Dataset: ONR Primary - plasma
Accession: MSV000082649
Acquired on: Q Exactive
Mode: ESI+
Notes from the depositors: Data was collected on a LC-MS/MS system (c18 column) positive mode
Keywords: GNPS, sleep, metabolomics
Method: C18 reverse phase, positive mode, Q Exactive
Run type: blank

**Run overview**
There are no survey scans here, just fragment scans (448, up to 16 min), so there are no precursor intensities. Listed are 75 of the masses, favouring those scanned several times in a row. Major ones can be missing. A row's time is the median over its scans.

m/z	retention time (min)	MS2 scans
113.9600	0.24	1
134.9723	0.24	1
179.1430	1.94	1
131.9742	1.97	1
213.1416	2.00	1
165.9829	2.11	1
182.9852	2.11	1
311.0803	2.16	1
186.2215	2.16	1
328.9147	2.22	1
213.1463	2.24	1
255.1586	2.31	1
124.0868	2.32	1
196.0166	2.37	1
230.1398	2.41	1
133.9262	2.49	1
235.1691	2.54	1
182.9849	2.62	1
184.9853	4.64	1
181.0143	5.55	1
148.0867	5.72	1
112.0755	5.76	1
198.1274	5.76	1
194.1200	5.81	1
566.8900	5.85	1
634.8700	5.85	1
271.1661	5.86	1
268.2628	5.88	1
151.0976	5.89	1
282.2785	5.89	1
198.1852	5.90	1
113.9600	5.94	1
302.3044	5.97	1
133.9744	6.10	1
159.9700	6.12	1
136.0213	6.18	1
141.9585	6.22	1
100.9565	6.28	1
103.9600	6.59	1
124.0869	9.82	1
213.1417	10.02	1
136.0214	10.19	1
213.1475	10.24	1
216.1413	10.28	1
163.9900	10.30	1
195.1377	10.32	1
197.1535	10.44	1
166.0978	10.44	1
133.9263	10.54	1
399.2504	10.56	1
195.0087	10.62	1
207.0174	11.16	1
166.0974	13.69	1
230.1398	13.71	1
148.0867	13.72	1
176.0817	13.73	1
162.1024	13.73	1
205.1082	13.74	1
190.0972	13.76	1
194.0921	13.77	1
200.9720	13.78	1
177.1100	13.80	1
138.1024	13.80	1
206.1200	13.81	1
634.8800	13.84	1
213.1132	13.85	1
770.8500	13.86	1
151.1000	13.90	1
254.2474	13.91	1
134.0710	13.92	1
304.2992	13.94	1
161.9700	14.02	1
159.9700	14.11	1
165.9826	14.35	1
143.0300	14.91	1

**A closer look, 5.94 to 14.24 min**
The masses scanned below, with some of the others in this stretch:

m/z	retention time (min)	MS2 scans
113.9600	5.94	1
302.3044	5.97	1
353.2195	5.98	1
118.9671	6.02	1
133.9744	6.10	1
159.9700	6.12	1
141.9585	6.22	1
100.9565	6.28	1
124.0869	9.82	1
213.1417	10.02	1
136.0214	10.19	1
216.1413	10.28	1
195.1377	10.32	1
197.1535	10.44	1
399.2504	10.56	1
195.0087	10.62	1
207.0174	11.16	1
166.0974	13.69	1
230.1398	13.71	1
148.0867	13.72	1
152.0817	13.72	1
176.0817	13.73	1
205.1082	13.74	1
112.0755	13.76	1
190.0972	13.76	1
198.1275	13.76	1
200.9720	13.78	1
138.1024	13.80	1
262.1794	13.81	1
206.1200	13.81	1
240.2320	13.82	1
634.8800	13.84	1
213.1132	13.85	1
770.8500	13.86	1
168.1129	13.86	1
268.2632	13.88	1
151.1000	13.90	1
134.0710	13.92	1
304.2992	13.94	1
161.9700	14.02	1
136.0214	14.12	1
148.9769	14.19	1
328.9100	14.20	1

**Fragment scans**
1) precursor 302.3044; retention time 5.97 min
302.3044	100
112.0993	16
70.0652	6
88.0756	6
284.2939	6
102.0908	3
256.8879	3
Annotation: Best ion formula, uncertain: C18H40NO2+.
Peak assignments:
m/z 302.3044 precursor
m/z 284.2939 C18H38NO+ (H2O lost)
m/z 102.0908 C5H12NO+
m/z 88.0756 C4H10NO+
m/z 70.0652 C4H8N+

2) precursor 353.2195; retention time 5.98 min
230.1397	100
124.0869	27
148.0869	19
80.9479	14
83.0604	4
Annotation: Formula: undetermined. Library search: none.

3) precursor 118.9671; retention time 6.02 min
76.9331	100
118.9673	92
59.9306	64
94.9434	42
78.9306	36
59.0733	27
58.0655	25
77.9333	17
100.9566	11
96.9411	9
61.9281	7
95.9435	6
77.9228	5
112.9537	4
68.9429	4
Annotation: Likely inorganic or metal-containing ion.

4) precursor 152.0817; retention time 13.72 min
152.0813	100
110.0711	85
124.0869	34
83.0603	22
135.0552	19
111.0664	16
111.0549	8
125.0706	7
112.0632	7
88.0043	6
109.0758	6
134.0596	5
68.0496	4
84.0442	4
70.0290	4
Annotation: Ion formula C7H10N3O+; adduct and structure open.
Peak assignments:
m/z 152.0813 precursor
m/z 135.0552 C7H7N2O+ (NH3 lost)
m/z 125.0706 C6H9N2O+ (HCN lost)
m/z 124.0869 C6H10N3+ (CO lost)
m/z 111.0549 C5H7N2O+ (C2H3N lost)
m/z 110.0711 C5H8N3+ (C2H2O lost)
m/z 109.0758 C6H9N2+ (HNCO lost)
m/z 84.0442 C4H6NO+ (C3H4N2 lost)
m/z 83.0603 C4H7N2+ (C3H3NO lost)
m/z 70.0290 C3H4NO+ (C4H6N2 lost)
m/z 68.0496 C4H6N+ (C3H4N2O lost)

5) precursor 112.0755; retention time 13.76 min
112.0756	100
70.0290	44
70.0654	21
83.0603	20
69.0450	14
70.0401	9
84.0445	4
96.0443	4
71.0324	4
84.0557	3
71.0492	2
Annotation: C6H10NO+; most likely C6H9NO as [M+H]+. No structure assigned.
Peak assignments:
m/z 112.0756 precursor
m/z 96.0443 C5H6NO+ (CH4 lost)
m/z 84.0445 C4H6NO+ (C2H4 lost)
m/z 71.0492 C4H7O+ (C2H3N lost)
m/z 70.0654 C4H8N+ (C2H2O lost)
m/z 70.0290 C3H4NO+ (C3H6 lost)
Structure candidates for C6H9NO [M+H]+, most likely first:
N-Vinyl-2-pyrrolidone, C=CN1CCCC1=O 8%
2-methyl-3,5-dihydro-2H-pyridin-4-one, CC1CC(=O)CC=N1 5%
Cc1nc(C)c(C)o1 4%
4-[(E)-prop-1-enyl]azetidin-2-one, CC=CC1CC(=O)N1 3%
none of these 80%

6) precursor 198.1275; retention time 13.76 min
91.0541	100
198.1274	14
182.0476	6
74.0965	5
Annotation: Ion formula C14H16N+; adduct and structure open. Class: Pyridines and derivatives.
Peak assignments:
m/z 198.1274 precursor
m/z 91.0541 C7H7+

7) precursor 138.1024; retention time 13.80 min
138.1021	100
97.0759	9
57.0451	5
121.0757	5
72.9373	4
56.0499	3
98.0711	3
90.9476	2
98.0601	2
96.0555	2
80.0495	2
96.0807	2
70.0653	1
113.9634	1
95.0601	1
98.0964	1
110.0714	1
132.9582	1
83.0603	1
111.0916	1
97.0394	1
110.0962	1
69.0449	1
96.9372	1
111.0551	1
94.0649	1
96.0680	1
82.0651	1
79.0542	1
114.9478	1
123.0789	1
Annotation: Ion formula C7H12N3+; adduct and structure open.
Peak assignments:
m/z 138.1021 precursor
m/z 121.0757 C7H9N2+ (NH3 lost)
m/z 111.0916 C6H11N2+ (HCN lost)
m/z 110.0714 C5H8N3+ (C2H4 lost)
m/z 98.0964 C6H12N+ (CN2 lost)
m/z 98.0711 C4H8N3+ (C3H4 lost)
m/z 97.0759 C5H9N2+ (C2H3N lost)
m/z 96.0807 C6H10N+ (CH2N2 lost)
m/z 96.0555 C4H6N3+ (C3H6 lost)
m/z 95.0601 C5H7N2+ (C2H5N lost)
m/z 94.0649 C6H8N+ (CH4N2 lost)
m/z 83.0603 C4H7N2+ (C3H5N lost)
m/z 82.0651 C5H8N+ (C2H4N2 lost)
m/z 80.0495 C5H6N+ (C2H6N2 lost)
m/z 79.0542 C6H7+ (CH5N3 lost)
m/z 70.0653 C4H8N+ (C3H4N2 lost)
m/z 69.0449 C3H5N2+ (C4H7N lost)
m/z 57.0451 C2H5N2+ (C5H7N lost)
m/z 56.0499 C3H6N+ (C4H6N2 lost)

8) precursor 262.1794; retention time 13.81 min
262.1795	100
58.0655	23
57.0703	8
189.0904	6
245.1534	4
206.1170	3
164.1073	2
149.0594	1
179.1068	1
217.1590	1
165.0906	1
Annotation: Ion formula C16H24NO2+; adduct and structure open.
Peak assignments:
m/z 262.1795 precursor
m/z 245.1534 C16H21O2+ (NH3 lost)
m/z 217.1590 C15H21O+ (CH3NO lost)
m/z 206.1170 C12H16NO2+ (C4H8 lost)
m/z 189.0904 C12H13O2+ (C4H11N lost)
m/z 179.1068 C11H15O2+ (C5H9N lost)
m/z 165.0906 C10H13O2+ (C6H11N lost)
m/z 164.1073 C10H14NO+ (C6H10O lost)
m/z 149.0594 C9H9O2+
m/z 58.0655 C3H8N+
m/z 57.0703 C4H9+

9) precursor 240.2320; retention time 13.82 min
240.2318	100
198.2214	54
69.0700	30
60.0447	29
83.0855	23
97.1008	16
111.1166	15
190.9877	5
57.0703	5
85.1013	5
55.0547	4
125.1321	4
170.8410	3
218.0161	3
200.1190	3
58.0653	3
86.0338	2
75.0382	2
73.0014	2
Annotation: Ion formula C15H30NO+; adduct and structure open.
Peak assignments:
m/z 240.2318 precursor
m/z 198.2214 C13H28N+ (C2H2O lost)
m/z 125.1321 C9H17+
m/z 111.1166 C8H15+
m/z 97.1008 C7H13+
m/z 85.1013 C6H13+
m/z 83.0855 C6H11+
m/z 69.0700 C5H9+
m/z 60.0447 C2H6NO+
m/z 58.0653 C3H8N+
m/z 57.0703 C4H9+
m/z 55.0547 C4H7+

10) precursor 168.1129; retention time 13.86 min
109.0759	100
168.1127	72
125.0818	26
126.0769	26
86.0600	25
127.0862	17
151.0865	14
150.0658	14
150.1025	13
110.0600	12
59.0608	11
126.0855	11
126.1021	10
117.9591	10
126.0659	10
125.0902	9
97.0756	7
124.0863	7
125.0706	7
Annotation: Ion formula C8H14N3O+; adduct and structure open.
Peak assignments:
m/z 168.1127 precursor
m/z 151.0865 C8H11N2O+ (NH3 lost)
m/z 150.1025 C8H12N3+ (H2O lost)
m/z 127.0862 C6H11N2O+ (C2H3N lost)
m/z 126.1021 C6H12N3+ (C2H2O lost)
m/z 126.0659 C5H8N3O+ (C3H6 lost)
m/z 125.0706 C6H9N2O+ (C2H5N lost)
m/z 124.0863 C6H10N3+ (C2H4O lost)
m/z 110.0600 C6H8NO+ (C2H6N2 lost)
m/z 109.0759 C6H9N2+ (C2H5NO lost)
m/z 97.0756 C5H9N2+ (C3H5NO lost)
m/z 86.0600 C4H8NO+ (C4H6N2 lost)
m/z 59.0608 C2H7N2+

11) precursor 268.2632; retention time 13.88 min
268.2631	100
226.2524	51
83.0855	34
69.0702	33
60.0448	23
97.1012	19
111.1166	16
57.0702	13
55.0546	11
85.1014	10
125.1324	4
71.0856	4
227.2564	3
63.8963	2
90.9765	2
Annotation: Best ion formula, uncertain: C17H34NO+.
Peak assignments:
m/z 268.2631 precursor
m/z 226.2524 C15H32N+ (C2H2O lost)
m/z 125.1324 C9H17+
m/z 111.1166 C8H15+
m/z 97.1012 C7H13+
m/z 85.1014 C6H13+
m/z 83.0855 C6H11+
m/z 71.0856 C5H11+
m/z 69.0702 C5H9+
m/z 60.0448 C2H6NO+
m/z 57.0702 C4H9+
m/z 55.0546 C4H7+

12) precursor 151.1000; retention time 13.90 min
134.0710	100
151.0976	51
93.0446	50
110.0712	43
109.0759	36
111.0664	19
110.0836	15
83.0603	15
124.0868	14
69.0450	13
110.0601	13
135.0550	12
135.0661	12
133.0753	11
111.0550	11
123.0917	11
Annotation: Ion formula C7H11N4+; adduct and structure open.
Peak assignments:
m/z 151.0976 precursor
m/z 135.0661 C6H7N4+ (CH4 lost)
m/z 134.0710 C7H8N3+ (NH3 lost)
m/z 124.0868 C6H10N3+ (HCN lost)
m/z 111.0664 C4H7N4+ (C3H4 lost)
m/z 110.0712 C5H8N3+ (C2H3N lost)
m/z 109.0759 C6H9N2+ (CH2N2 lost)
m/z 93.0446 C5H5N2+ (C2H6N2 lost)
m/z 83.0603 C4H7N2+ (C3H4N2 lost)
m/z 69.0450 C3H5N2+ (C4H6N2 lost)

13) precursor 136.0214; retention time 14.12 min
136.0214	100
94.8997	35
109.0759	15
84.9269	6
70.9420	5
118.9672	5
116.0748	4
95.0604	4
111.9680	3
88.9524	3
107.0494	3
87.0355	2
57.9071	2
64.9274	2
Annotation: Likely inorganic or metal-containing ion.

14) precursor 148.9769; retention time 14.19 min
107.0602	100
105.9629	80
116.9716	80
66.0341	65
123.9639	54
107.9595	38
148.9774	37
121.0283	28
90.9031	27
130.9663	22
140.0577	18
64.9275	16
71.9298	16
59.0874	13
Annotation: Likely inorganic or metal-containing ion.

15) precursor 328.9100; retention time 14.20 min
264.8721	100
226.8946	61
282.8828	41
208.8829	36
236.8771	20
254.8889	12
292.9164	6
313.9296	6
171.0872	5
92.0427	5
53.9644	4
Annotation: Likely inorganic or metal-containing ion.

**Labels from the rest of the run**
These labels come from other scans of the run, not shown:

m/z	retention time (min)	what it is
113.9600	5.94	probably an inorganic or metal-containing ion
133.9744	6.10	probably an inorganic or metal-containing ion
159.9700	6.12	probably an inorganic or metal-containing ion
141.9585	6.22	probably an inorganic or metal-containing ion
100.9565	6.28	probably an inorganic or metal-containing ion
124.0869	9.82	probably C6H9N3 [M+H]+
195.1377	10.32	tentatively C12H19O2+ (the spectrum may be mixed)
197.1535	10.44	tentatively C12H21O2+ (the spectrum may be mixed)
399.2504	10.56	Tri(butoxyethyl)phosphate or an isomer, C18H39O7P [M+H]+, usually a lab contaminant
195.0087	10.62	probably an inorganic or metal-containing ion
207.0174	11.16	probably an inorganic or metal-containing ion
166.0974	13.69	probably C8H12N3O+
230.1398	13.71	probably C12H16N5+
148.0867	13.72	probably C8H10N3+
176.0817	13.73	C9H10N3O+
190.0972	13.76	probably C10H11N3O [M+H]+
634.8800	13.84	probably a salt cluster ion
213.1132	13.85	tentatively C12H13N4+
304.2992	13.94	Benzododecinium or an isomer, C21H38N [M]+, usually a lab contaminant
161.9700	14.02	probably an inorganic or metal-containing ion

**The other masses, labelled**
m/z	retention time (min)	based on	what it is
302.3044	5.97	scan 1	tentatively C18H40NO2+
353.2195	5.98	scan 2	unassigned
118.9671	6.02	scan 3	probably an inorganic or metal-containing ion
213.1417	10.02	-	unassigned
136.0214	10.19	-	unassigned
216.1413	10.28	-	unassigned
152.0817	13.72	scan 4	C7H10N3O+
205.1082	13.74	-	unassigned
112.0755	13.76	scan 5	probably C6H9NO [M+H]+
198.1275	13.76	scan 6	C14H16N+
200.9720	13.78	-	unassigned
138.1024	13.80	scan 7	C7H12N3+
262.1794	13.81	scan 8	C16H24NO2+
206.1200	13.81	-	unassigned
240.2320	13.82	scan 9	C15H30NO+
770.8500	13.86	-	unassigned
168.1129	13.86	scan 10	C8H14N3O+
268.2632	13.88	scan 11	tentatively C17H34NO+
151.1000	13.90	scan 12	C7H11N4+
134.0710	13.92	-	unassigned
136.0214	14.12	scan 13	probably an inorganic or metal-containing ion
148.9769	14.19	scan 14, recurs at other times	probably an inorganic or metal-containing ion (perhaps background, or a peak's tail)
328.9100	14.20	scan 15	probably an inorganic or metal-containing ion